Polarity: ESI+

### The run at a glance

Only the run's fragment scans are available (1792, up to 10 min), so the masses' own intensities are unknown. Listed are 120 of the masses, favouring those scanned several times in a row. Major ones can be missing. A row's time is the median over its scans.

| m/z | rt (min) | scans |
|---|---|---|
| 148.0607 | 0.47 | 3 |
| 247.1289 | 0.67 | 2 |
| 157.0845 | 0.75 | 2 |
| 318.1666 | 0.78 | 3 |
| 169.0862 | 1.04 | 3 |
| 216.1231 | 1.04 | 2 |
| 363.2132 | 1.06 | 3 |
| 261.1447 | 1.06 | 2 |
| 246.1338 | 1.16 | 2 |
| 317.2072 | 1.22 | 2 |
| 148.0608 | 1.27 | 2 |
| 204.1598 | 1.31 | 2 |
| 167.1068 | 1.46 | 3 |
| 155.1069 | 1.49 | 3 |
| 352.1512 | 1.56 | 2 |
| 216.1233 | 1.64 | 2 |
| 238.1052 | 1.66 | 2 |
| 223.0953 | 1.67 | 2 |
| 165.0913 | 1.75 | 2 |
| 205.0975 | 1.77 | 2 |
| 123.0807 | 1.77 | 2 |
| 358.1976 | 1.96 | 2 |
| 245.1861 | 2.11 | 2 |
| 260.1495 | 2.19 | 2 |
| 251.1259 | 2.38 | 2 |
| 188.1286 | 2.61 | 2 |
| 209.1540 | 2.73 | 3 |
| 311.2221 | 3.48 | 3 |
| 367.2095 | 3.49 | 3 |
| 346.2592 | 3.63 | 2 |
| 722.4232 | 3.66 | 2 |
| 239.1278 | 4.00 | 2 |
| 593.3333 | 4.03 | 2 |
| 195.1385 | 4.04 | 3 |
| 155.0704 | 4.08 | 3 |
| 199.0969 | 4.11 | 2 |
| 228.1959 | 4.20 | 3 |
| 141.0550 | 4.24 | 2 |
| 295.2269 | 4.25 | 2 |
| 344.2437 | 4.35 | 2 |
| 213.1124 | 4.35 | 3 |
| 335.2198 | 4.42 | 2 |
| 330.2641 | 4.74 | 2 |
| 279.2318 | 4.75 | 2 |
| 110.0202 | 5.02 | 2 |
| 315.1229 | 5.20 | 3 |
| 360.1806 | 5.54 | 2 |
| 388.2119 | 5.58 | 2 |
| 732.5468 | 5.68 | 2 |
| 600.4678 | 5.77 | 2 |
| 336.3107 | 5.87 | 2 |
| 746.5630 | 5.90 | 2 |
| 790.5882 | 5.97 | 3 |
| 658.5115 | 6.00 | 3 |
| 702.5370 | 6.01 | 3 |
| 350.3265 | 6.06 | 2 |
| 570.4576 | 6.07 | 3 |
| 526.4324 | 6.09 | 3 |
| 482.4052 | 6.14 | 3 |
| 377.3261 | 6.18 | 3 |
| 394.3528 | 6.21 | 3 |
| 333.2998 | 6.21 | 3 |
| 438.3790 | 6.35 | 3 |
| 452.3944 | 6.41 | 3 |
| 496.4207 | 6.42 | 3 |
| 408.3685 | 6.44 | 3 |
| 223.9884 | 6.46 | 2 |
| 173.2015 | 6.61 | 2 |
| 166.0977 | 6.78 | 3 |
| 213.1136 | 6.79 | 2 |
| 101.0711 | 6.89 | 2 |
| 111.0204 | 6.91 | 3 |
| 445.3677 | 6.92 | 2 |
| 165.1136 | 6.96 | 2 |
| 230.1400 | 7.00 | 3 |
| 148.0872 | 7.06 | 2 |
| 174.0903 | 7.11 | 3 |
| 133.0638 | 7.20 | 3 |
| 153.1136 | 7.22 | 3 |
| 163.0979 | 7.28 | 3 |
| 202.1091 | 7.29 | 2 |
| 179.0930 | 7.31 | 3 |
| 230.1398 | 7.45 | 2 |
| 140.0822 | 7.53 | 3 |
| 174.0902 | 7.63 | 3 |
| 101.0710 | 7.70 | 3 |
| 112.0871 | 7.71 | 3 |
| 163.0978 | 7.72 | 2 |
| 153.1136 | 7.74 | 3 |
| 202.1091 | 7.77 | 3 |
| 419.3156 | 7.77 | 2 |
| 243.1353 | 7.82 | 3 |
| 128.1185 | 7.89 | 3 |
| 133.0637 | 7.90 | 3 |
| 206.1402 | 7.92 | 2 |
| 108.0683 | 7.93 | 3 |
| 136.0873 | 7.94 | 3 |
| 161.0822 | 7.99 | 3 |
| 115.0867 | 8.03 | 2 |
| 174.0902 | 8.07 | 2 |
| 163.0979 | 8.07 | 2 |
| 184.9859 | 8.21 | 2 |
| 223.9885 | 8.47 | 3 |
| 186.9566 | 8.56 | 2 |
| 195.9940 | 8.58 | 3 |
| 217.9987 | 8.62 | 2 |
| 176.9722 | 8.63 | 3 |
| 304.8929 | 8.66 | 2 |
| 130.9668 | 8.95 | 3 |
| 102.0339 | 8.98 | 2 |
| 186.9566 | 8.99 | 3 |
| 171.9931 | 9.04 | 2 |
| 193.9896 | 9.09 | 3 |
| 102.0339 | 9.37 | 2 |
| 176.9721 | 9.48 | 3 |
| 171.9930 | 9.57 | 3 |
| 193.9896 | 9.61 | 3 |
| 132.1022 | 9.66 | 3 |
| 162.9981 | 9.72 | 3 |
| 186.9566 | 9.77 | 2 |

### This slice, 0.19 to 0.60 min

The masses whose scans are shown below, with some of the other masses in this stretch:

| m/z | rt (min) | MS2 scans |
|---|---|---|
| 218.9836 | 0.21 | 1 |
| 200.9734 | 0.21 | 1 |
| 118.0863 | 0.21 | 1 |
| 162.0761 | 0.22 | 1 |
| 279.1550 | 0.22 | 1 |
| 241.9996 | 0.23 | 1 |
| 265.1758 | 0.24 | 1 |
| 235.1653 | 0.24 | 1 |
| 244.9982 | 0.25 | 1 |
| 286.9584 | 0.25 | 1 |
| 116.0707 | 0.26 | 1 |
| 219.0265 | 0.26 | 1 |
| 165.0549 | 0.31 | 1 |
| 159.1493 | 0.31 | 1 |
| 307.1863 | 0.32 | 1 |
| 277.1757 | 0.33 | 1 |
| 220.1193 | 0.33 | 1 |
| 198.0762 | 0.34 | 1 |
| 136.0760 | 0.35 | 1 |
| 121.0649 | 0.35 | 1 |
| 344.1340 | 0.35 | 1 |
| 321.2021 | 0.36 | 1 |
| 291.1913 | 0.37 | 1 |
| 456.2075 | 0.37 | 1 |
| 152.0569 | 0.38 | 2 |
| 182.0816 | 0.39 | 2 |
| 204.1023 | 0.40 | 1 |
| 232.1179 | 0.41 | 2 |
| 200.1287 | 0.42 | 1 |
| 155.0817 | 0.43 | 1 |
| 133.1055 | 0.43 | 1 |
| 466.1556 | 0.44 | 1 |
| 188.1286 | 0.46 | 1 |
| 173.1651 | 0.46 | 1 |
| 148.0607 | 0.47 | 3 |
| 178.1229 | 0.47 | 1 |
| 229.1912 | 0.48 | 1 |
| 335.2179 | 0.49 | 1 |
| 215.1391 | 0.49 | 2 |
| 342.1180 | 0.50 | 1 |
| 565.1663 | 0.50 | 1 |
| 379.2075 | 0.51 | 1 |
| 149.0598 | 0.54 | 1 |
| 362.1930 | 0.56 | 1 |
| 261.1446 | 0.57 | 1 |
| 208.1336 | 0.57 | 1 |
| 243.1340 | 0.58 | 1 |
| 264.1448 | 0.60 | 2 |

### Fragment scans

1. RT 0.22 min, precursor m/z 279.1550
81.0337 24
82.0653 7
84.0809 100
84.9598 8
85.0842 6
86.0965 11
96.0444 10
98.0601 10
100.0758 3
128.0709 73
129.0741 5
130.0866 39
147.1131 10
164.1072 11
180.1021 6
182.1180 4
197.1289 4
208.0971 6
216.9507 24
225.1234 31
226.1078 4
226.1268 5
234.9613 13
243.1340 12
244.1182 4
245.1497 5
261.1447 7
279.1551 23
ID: Likely formula C11H22N2O6 ([M+H]+, ion C11H23N2O6+). (p = 0.98). Likely class: Carboxylic acids and derivatives.
Ranked candidates for C11H22N2O6 [M+H]+:
  NC(CCCCNCC(=O)C(O)C(O)CO)C(=O)O, p=40%
  NC(CCCCNCC1(O)OCC(O)C1O)C(=O)O, p=23%
  something else, p=37%
Fragment ions:
  81.0337 = C5H5O+
  82.0653 = C5H8N+ (loss of C6H15NO6)
  84.0809 = C5H10N+ (loss of C6H13NO6)
  86.0965 = C5H12N+ (loss of C6H11NO6)
  96.0444 = C5H6NO+
  98.0601 = C5H8NO+ (loss of C6H15NO5)
  128.0709 = C6H10NO2+ (loss of C5H13NO4)
  130.0866 = C6H12NO2+ (loss of C5H11NO4)
  147.1131 = C6H15N2O2+ (loss of C5H8O4)
  164.1072 = C10H14NO+
  180.1021 = C10H14NO2+
  182.1180 = C10H16NO2+
  208.0971 = C11H14NO3+
  225.1234 = C11H17N2O3+ (loss of 3 H2O)
  226.1078 = C11H16NO4+ (loss of 2 H2O + NH3)
  243.1340 = C11H19N2O4+ (loss of 2 H2O)
  244.1182 = C11H18NO5+ (loss of H2O + NH3)
  261.1447 = C11H21N2O5+ (loss of H2O)
  279.1551 = C11H23N2O6+ (precursor)

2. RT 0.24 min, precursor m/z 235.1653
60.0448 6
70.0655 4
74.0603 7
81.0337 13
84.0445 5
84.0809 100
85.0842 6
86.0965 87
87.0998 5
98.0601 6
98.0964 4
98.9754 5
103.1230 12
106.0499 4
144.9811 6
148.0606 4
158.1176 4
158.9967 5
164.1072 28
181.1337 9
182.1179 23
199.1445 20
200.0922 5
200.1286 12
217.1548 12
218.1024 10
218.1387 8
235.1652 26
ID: Likely formula C10H22N2O4 ([M+H]+, ion C10H23N2O4+). (p = 0.95). Likely class: Organooxygen compounds.
Ranked candidates for C10H22N2O4 [M+H]+:
  1-(5-aminopentylamino)-3,4,5-trihydroxypentan-2-one, NCCCCCNCC(=O)C(O)C(O)CO, p=39%
  NCCCCCNCC1OC(O)C(O)C1O (in silico), p=3%
  something else, p=58%
Fragment ions:
  60.0448 = C2H6NO+ (loss of C8H17NO3)
  74.0603 = C3H8NO+ (loss of C7H15NO3)
  81.0337 = C5H5O+
  84.0445 = C4H6NO+
  84.0809 = C5H10N+ (loss of C5H13NO4)
  86.0965 = C5H12N+ (loss of C5H11NO4)
  98.0601 = C5H8NO+
  103.1230 = C5H15N2+ (loss of C5H8O4)
  106.0499 = C3H8NO3+ (loss of C7H15NO)
  158.1176 = C8H16NO2+ (loss of C2H7NO2)
  164.1072 = C10H14NO+
  181.1337 = C10H17N2O+ (loss of 3 H2O)
  182.1179 = C10H16NO2+ (loss of 2 H2O + NH3)
  199.1445 = C10H19N2O2+ (loss of 2 H2O)
  200.1286 = C10H18NO3+ (loss of H2O + NH3)
  217.1548 = C10H21N2O3+ (loss of H2O)
  218.1387 = C10H20NO4+ (loss of NH3)
  235.1652 = C10H23N2O4+ (precursor)

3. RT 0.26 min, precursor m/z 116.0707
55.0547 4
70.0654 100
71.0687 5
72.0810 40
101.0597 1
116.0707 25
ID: Ion formula C5H10NO2+; adduct and structure open. (p = 1.00). Likely class: Carboxylic acids and derivatives. Possibly formed in the source.
Fragment ions:
  70.0654 = C4H8N+ (loss of CH2O2)
  72.0810 = C4H10N+ (loss of CO2)
  116.0707 = C5H10NO2+ (precursor)

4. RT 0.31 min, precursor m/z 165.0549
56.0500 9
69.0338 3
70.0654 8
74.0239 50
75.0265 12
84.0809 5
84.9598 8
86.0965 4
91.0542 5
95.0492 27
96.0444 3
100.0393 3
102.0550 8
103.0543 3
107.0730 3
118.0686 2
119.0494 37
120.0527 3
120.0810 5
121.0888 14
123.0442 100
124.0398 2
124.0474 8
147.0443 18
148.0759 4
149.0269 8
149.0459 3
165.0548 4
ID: Ion formula C9H9O3+; adduct and structure open. (p = 1.00).
Fragment ions:
  91.0542 = C7H7+ (loss of C2H2O3)
  95.0492 = C6H7O+ (loss of C3H2O2)
  119.0494 = C8H7O+ (loss of CH2O2)
  123.0442 = C7H7O2+ (loss of C2H2O)
  147.0443 = C9H7O2+ (loss of H2O)
  165.0548 = C9H9O3+ (precursor)

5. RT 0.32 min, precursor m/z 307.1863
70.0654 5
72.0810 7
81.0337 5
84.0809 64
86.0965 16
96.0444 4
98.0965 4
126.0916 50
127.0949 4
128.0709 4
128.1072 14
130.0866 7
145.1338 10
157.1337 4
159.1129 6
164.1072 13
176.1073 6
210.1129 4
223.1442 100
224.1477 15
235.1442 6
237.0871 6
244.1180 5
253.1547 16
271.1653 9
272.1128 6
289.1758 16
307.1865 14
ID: Likely formula C13H26N2O6 ([M+H]+, ion C13H27N2O6+). (p = 0.97). Likely class: Organooxygen compounds.
Ranked candidates for C13H26N2O6 [M+H]+:
  CC(=O)NCCCCCNCC(=O)C(O)C(O)C(O)CO (in silico), p=18%
  CC(=O)NCCCCCNCC1(O)OC(CO)C(O)C1O (in silico), p=3%
  something else, p=79%
Fragment ions:
  70.0654 = C4H8N+
  72.0810 = C4H10N+
  81.0337 = C5H5O+
  84.0809 = C5H10N+
  86.0965 = C5H12N+
  96.0444 = C5H6NO+
  126.0916 = C7H12NO+ (loss of C6H15NO5)
  128.1072 = C7H14NO+ (loss of C6H13NO5)
  130.0866 = C6H12NO2+ (loss of C7H15NO4)
  145.1338 = C7H17N2O+ (loss of C6H10O5)
  157.1337 = C8H17N2O+ (loss of C5H10O5)
  159.1129 = C7H15N2O2+ (loss of C6H12O4)
  164.1072 = C10H14NO+
  176.1073 = C11H14NO+
  210.1129 = C11H16NO3+
  223.1442 = C12H19N2O2+
  235.1442 = C13H19N2O2+
  244.1180 = C11H18NO5+
  253.1547 = C13H21N2O3+ (loss of 3 H2O)
  271.1653 = C13H23N2O4+ (loss of 2 H2O)
  289.1758 = C13H25N2O5+ (loss of H2O)
  307.1865 = C13H27N2O6+ (precursor)

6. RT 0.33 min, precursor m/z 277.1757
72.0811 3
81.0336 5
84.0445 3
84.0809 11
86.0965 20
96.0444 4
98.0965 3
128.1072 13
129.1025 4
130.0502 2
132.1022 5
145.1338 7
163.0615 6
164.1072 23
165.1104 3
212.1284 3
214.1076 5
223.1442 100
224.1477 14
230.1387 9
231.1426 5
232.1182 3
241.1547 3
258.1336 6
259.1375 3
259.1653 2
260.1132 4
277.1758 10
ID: Likely formula C12H24N2O5 ([M+H]+, ion C12H25N2O5+). (p = 0.96). Likely class: Organooxygen compounds.
Ranked candidates for C12H24N2O5 [M+H]+:
  CC(=O)NCCCCCNCC(=O)C(O)C(O)CO (in silico), p=15%
  CC(=O)NCCCCCNCC1(O)OCC(O)C1O (in silico), p=5%
  something else, p=80%
Fragment ions:
  81.0336 = C5H5O+
  84.0809 = C5H10N+ (loss of C7H15NO5)
  86.0965 = C5H12N+ (loss of C7H13NO5)
  96.0444 = C5H6NO+
  128.1072 = C7H14NO+ (loss of C5H11NO4)
  132.1022 = C6H14NO2+ (loss of C6H11NO3)
  145.1338 = C7H17N2O+ (loss of C5H8O4)
  164.1072 = C10H14NO+
  214.1076 = C10H16NO4+
  223.1442 = C12H19N2O2+ (loss of 3 H2O)
  230.1387 = C11H20NO4+ (loss of CH5NO)
  277.1758 = C12H25N2O5+ (precursor)

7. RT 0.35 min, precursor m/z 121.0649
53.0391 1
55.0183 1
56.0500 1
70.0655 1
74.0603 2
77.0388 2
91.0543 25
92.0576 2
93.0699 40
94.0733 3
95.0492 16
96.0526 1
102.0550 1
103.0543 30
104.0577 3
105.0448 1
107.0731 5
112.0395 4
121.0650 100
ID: Ion formula C8H9O+; adduct and structure open. (p = 1.00).
Fragment ions:
  77.0388 = C6H5+ (loss of C2H4O)
  91.0543 = C7H7+ (loss of CH2O)
  93.0699 = C7H9+ (loss of CO)
  95.0492 = C6H7O+ (loss of C2H2)
  103.0543 = C8H7+ (loss of H2O)
  121.0650 = C8H9O+ (precursor)

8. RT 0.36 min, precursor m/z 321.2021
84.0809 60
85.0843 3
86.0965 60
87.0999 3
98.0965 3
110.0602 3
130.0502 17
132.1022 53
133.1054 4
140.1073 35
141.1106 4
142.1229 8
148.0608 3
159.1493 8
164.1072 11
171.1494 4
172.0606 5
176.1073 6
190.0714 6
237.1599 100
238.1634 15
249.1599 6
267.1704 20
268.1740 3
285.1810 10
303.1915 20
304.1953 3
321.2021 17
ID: Likely formula C14H28N2O6 ([M+H]+, ion C14H29N2O6+). (p = 0.96).
Ranked candidates for C14H28N2O6 [M+H]+:
  CCC(=O)NCCCCCNCC(=O)C(O)C(O)C(O)CO (in silico), p=20%
  something else, p=80%
Fragment ions:
  84.0809 = C5H10N+
  86.0965 = C5H12N+
  130.0502 = C5H8NO3+ (loss of C9H21NO3)
  132.1022 = C6H14NO2+ (loss of C8H15NO4)
  140.1073 = C8H14NO+ (loss of C6H15NO5)
  142.1229 = C8H16NO+ (loss of C6H13NO5)
  159.1493 = C8H19N2O+ (loss of C6H10O5)
  164.1072 = C10H14NO+
  172.0606 = C7H10NO4+
  176.1073 = C11H14NO+
  190.0714 = C7H12NO5+ (loss of C7H17NO)
  237.1599 = C13H21N2O2+
  249.1599 = C14H21N2O2+
  267.1704 = C14H23N2O3+ (loss of 3 H2O)
  285.1810 = C14H25N2O4+ (loss of 2 H2O)
  303.1915 = C14H27N2O5+ (loss of H2O)
  321.2021 = C14H29N2O6+ (precursor)

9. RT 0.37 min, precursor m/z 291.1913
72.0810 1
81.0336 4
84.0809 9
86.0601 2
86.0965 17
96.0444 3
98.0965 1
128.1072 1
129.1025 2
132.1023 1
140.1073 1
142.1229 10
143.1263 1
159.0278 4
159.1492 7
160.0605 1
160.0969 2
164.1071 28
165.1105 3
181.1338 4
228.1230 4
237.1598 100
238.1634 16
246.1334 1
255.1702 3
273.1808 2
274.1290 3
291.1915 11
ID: Tentative composition C13H27N2O5+. (p = 0.51).
Ranked candidates for C13H26N2O5 [M+H]+:
  CCC(=O)NCCCCCNCC(=O)C(O)C(O)CO (in silico), p=13%
  something else, p=87%
Fragment ions:
  81.0336 = C5H5O+
  84.0809 = C5H10N+
  86.0965 = C5H12N+
  142.1229 = C8H16NO+ (loss of C5H11NO4)
  159.1492 = C8H19N2O+ (loss of C5H8O4)
  164.1071 = C10H14NO+
  181.1338 = C10H17N2O+
  237.1598 = C13H21N2O2+ (loss of 3 H2O)
  291.1915 = C13H27N2O5+ (precursor)

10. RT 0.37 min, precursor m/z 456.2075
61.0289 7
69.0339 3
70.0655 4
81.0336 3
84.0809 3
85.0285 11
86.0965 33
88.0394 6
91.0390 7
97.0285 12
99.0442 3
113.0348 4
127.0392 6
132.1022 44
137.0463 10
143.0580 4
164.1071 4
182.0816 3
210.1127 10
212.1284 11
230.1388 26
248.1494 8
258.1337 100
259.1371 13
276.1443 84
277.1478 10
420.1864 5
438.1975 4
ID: Ion formula C18H34NO12+; adduct and structure open. (p = 1.00).
Fragment ions:
  61.0289 = C2H5O2+
  70.0655 = C4H8N+
  85.0285 = C4H5O2+
  86.0965 = C5H12N+
  88.0394 = C3H6NO2+
  91.0390 = C3H7O3+
  97.0285 = C5H5O2+
  127.0392 = C6H7O3+
  132.1022 = C6H14NO2+
  210.1127 = C11H16NO3+
  212.1284 = C11H18NO3+
  230.1388 = C11H20NO4+
  248.1494 = C11H22NO5+
  258.1337 = C12H20NO5+ (loss of C6H14O7)
  276.1443 = C12H22NO6+ (loss of C6H12O6)
  420.1864 = C18H30NO10+ (loss of 2 H2O)
  438.1975 = C18H32NO11+ (loss of H2O)

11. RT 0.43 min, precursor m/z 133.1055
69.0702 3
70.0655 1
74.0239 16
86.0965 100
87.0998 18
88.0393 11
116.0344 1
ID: [M+H]+ of C6H13NO2; a weak lead is Leucine, CC(C)CC(N)C(=O)O or something close to it. (p = 0.51) Likely class: Carboxylic acids and derivatives. The selected precursor is its M+1 isotope peak.

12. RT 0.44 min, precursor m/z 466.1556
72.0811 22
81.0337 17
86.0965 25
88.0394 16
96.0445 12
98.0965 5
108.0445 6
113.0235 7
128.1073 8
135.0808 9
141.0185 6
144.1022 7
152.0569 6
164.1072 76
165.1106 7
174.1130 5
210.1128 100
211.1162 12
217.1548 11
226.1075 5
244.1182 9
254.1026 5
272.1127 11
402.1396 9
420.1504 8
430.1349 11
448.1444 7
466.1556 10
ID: Tentative composition C18H28NO13+. (p = 0.69).
Fragment ions:
  72.0811 = C4H10N+
  81.0337 = C5H5O+
  86.0965 = C5H12N+
  88.0394 = C3H6NO2+
  96.0445 = C5H6NO+
  98.0965 = C6H12N+
  108.0445 = C6H6NO+
  113.0235 = C5H5O3+
  128.1073 = C7H14NO+
  135.0808 = C9H11O+
  141.0185 = C6H5O4+
  144.1022 = C7H14NO2+
  164.1072 = C10H14NO+
  174.1130 = C8H16NO3+
  210.1128 = C11H16NO3+
  226.1075 = C11H16NO4+
  244.1182 = C11H18NO5+
  254.1026 = C12H16NO5+
  272.1127 = C12H18NO6+ (loss of C6H10O7)
  402.1396 = C17H24NO10+ (loss of CH2O2 + H2O)
  420.1504 = C17H26NO11+ (loss of CH2O2)
  430.1349 = C18H24NO11+ (loss of 2 H2O)
  448.1444 = C18H26NO12+ (loss of H2O)
  466.1556 = C18H28NO13+ (precursor)

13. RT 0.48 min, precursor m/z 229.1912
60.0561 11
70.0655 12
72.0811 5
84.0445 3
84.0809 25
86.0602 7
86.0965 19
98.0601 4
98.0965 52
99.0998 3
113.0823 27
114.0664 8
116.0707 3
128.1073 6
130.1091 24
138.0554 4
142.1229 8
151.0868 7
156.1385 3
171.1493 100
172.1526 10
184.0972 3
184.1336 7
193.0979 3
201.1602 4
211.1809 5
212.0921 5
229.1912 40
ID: Likely formula C12H24N2O2 ([M+H]+, ion C12H25N2O2+). (p = 0.93).
Fragment ions:
  70.0655 = C4H8N+ (loss of C8H17NO2)
  72.0811 = C4H10N+ (loss of C8H15NO2)
  84.0809 = C5H10N+ (loss of C7H15NO2)
  86.0602 = C4H8NO+ (loss of C8H17NO)
  86.0965 = C5H12N+ (loss of C7H13NO2)
  98.0965 = C6H12N+ (loss of C6H13NO2)
  128.1073 = C7H14NO+ (loss of C5H11NO)
  142.1229 = C8H16NO+ (loss of C4H9NO)
  171.1493 = C9H19N2O+ (loss of C3H6O)
  184.1336 = C10H18NO2+ (loss of C2H7N)
  211.1809 = C12H23N2O+ (loss of H2O)
  229.1912 = C12H25N2O2+ (precursor)

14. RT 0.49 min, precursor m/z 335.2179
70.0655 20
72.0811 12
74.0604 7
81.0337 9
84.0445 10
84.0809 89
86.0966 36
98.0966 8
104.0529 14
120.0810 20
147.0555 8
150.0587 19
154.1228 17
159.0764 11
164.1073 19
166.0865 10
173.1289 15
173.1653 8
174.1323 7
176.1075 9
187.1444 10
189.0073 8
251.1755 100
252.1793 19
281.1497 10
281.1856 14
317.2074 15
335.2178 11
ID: Likely formula C15H30N2O6 ([M+H]+, ion C15H31N2O6+). (p = 0.76).
Fragment ions:
  70.0655 = C4H8N+
  72.0811 = C4H10N+
  74.0604 = C3H8NO+
  81.0337 = C5H5O+
  84.0445 = C4H6NO+
  84.0809 = C5H10N+
  86.0966 = C5H12N+
  98.0966 = C6H12N+
  120.0810 = C8H10N+
  147.0555 = C8H7N2O+
  154.1228 = C9H16NO+ (loss of C6H15NO5)
  159.0764 = C6H11N2O3+ (loss of C9H20O3)
  164.1073 = C10H14NO+
  166.0865 = C9H12NO2+
  173.1289 = C8H17N2O2+ (loss of C7H14O4)
  173.1653 = C9H21N2O+ (loss of C6H10O5)
  176.1075 = C11H14NO+
  187.1444 = C9H19N2O2+ (loss of C6H12O4)
  251.1755 = C14H23N2O2+
  281.1856 = C15H25N2O3+ (loss of 3 H2O)
  317.2074 = C15H29N2O5+ (loss of H2O)
  335.2178 = C15H31N2O6+ (precursor)

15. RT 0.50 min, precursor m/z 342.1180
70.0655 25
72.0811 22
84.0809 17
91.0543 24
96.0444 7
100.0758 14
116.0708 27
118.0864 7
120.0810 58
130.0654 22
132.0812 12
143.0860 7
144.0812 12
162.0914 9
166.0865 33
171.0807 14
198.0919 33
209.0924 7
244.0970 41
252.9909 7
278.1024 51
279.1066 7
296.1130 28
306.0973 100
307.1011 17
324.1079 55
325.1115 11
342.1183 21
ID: Likely formula C15H19NO8 ([M+H]+, ion C15H20NO8+). (p = 0.97). Likely class: Carboxylic acids and derivatives.
Ranked candidates for C15H19NO8 [M+H]+:
  O=C(O)C(Cc1ccccc1)NC(=O)C1OC(O)C(O)C(O)C1O (in silico), p=15%
  O=C(O)C(Cc1ccccc1)NCC(=O)C(O)C(O)C(O)C(=O)O, p=5%
  something else, p=80%
Fragment ions:
  70.0655 = C4H8N+
  72.0811 = C4H10N+
  84.0809 = C5H10N+
  91.0543 = C7H7+
  96.0444 = C5H6NO+
  100.0758 = C5H10NO+
  116.0708 = C5H10NO2+
  118.0864 = C5H12NO2+
  120.0810 = C8H10N+
  130.0654 = C9H8N+
  132.0812 = C9H10N+
  143.0860 = C11H11+ (loss of C4H9NO8)
  144.0812 = C10H10N+ (loss of C5H10O8)
  162.0914 = C10H12NO+ (loss of C5H8O7)
  166.0865 = C9H12NO2+ (loss of C6H8O6)
  171.0807 = C12H11O+ (loss of C3H9NO7)
  198.0919 = C13H12NO+
  244.0970 = C14H14NO3+
  278.1024 = C14H16NO5+ (loss of CH2O2 + H2O)
  296.1130 = C14H18NO6+ (loss of CH2O2)
  306.0973 = C15H16NO6+ (loss of 2 H2O)
  324.1079 = C15H18NO7+ (loss of H2O)
  342.1183 = C15H20NO8+ (precursor)

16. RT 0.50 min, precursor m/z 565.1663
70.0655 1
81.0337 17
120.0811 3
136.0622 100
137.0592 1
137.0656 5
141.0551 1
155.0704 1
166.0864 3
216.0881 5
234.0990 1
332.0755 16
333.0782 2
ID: Likely formula C20H25N10O8P ([M+H]+, ion C20H26N10O8P+). (p = 0.98). Likely class: Purine nucleotides.
Ranked candidates for C20H25N10O8P [M+H]+:
  dApdA, Nc1ncnc2c1ncn2C1CC(O)C(COP(=O)(O)OC2CC(n3cnc4c(N)ncnc43)OC2CO)O1, p=26%
  Nc1ncnc2c1ncn2C1CC(O)C(COP(=O)(O)OCC2OC(n3cnc4c(N)ncnc43)CC2O)O1, p=19%
  something else, p=55%
Fragment ions:
  81.0337 = C5H5O+
  136.0622 = C5H6N5+
  332.0755 = C10H15N5O6P+

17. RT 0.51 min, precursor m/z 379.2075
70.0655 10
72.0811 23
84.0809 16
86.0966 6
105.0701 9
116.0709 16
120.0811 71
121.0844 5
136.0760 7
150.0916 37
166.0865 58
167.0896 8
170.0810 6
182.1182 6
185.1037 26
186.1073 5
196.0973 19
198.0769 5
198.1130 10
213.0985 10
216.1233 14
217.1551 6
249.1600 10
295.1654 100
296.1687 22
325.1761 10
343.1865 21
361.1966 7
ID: Likely formula C16H30N2O8 ([M+H]+, ion C16H31N2O8+). This scan alone may not settle the call. (p = 0.80).
Fragment ions:
  70.0655 = C4H8N+
  72.0811 = C4H10N+
  84.0809 = C5H10N+
  86.0966 = C5H12N+
  105.0701 = C8H9+
  116.0709 = C5H10NO2+
  120.0811 = C8H10N+
  136.0760 = C8H10NO+
  150.0916 = C9H12NO+
  166.0865 = C9H12NO2+
  170.0810 = C8H12NO3+
  182.1182 = C10H16NO2+ (loss of C6H15NO6)
  196.0973 = C10H14NO3+
  198.0769 = C9H12NO4+
  198.1130 = C10H16NO3+ (loss of C6H15NO5)
  216.1233 = C10H18NO4+ (loss of C6H13NO4)
  217.1551 = C10H21N2O3+ (loss of C6H10O5)
  249.1600 = C14H21N2O2+
  295.1654 = C15H23N2O4+
  325.1761 = C16H25N2O5+ (loss of 3 H2O)
  343.1865 = C16H27N2O6+ (loss of 2 H2O)
  361.1966 = C16H29N2O7+ (loss of H2O)

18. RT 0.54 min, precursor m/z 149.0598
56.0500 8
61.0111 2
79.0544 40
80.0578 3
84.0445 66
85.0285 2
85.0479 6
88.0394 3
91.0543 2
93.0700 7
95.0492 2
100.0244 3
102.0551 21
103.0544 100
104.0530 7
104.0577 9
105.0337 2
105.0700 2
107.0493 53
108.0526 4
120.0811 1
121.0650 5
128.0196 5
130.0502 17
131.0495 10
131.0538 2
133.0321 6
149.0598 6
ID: Likely formula C9H8O2 ([M+H]+, ion C9H9O2+). (p = 0.99).
Fragment ions:
  79.0544 = C6H7+ (loss of C3H2O2)
  93.0700 = C7H9+ (loss of C2O2)
  103.0544 = C8H7+ (loss of CH2O2)
  107.0493 = C7H7O+ (loss of C2H2O)
  121.0650 = C8H9O+ (loss of CO)
  131.0495 = C9H7O+ (loss of H2O)
  149.0598 = C9H9O2+ (precursor)

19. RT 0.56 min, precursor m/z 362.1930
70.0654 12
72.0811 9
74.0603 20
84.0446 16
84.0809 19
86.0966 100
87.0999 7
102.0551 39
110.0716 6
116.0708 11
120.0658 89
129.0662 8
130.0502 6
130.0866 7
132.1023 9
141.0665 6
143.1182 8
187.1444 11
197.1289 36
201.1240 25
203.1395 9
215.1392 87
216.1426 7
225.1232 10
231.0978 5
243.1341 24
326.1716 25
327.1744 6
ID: Likely formula C15H27N3O7 ([M+H]+, ion C15H28N3O7+). (p = 0.96). Likely class: Polypeptides.
Ranked candidates for C15H27N3O7 [M+H]+:
  Ile-Glu-Thr, CCC(C)C(N)C(=O)NC(CCC(=O)O)C(=O)NC(C(=O)O)C(C)O, p=25%
  Leu-Glu-Thr, CC(C)CC(N)C(=O)NC(CCC(=O)O)C(=O)NC(C(=O)O)C(C)O, p=5%
  something else, p=70%
Fragment ions:
  70.0654 = C4H8N+
  72.0811 = C4H10N+
  74.0603 = C3H8NO+
  84.0446 = C4H6NO+
  84.0809 = C5H10N+
  86.0966 = C5H12N+
  102.0551 = C4H8NO2+
  110.0716 = C5H8N3+
  116.0708 = C5H10NO2+
  120.0658 = C4H10NO3+
  129.0662 = C5H9N2O2+
  130.0502 = C5H8NO3+
  130.0866 = C6H12NO2+
  132.1023 = C6H14NO2+
  141.0665 = C6H9N2O2+
  143.1182 = C7H15N2O+
  187.1444 = C9H19N2O2+ (loss of C6H9NO5)
  197.1289 = C10H17N2O2+ (loss of C5H11NO5)
  201.1240 = C9H17N2O3+ (loss of C6H11NO4)
  203.1395 = C9H19N2O3+ (loss of C6H9NO4)
  215.1392 = C10H19N2O3+ (loss of C5H9NO4)
  225.1232 = C11H17N2O3+ (loss of C4H11NO4)
  231.0978 = C9H15N2O5+ (loss of C6H13NO2)
  243.1341 = C11H19N2O4+ (loss of C4H9NO3)
  326.1716 = C15H24N3O5+ (loss of 2 H2O)

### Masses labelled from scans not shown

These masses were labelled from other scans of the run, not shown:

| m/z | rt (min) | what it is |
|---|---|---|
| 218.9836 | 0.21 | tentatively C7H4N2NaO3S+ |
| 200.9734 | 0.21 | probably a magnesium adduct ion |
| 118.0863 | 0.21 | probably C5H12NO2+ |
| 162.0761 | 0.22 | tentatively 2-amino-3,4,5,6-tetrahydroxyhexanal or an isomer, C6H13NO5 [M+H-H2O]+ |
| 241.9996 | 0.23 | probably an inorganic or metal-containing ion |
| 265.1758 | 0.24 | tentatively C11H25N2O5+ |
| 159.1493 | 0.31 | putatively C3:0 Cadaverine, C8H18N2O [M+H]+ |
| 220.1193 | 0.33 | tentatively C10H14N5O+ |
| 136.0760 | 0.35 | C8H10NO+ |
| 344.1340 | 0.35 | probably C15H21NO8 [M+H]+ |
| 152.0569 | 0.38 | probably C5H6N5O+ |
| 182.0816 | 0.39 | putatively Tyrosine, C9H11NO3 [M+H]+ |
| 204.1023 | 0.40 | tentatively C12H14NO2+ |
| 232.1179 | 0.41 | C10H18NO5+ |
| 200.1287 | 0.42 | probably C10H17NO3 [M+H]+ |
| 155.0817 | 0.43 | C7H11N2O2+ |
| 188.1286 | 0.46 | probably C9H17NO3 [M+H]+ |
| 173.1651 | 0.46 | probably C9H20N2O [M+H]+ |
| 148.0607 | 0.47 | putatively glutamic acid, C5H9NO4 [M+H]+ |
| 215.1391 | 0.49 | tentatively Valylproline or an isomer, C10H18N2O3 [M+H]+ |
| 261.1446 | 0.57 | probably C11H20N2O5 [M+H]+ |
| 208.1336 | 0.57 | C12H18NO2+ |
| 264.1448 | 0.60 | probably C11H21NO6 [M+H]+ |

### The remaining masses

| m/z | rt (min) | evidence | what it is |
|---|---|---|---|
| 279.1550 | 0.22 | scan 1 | probably C11H22N2O6 [M+H]+ |
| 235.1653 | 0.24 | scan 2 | probably C10H22N2O4 [M+H]+ |
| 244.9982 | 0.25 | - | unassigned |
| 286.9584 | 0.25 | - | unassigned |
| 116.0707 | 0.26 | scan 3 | C5H10NO2+ |
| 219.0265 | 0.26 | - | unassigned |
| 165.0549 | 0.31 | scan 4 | C9H9O3+ |
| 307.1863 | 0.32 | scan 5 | probably C13H26N2O6 [M+H]+ |
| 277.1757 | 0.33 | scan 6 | probably C12H24N2O5 [M+H]+ |
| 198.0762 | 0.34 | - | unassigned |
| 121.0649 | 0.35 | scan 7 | C8H9O+ |
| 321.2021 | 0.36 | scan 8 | probably C14H28N2O6 [M+H]+ |
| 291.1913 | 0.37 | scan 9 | tentatively C13H27N2O5+ |
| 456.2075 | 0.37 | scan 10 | C18H34NO12+ |
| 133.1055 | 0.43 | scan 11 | perhaps an isotope peak of C6H14NO2+ |
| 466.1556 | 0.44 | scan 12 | tentatively C18H28NO13+ |
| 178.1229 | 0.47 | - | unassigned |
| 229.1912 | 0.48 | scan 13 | probably C12H24N2O2 [M+H]+ |
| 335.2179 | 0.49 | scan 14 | probably C15H30N2O6 [M+H]+ |
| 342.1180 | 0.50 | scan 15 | probably C15H19NO8 [M+H]+ |
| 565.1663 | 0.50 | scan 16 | probably C20H25N10O8P [M+H]+ |
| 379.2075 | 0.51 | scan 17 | probably C16H30N2O8 [M+H]+ |
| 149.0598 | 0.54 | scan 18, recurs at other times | probably C9H8O2 [M+H]+ (perhaps background, or a peak's tail) |
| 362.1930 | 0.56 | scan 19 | probably C15H27N3O7 [M+H]+ |
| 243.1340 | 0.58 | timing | probably [M+H-H2O]+ of the molecule that gives 261.1446 (C11H20N2O5) |

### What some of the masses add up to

- At 0.57 min, 2 masses probably come from one molecule, C11H20N2O5: 261.1446 [M+H]+ and 243.1340 [M+H-H2O]+.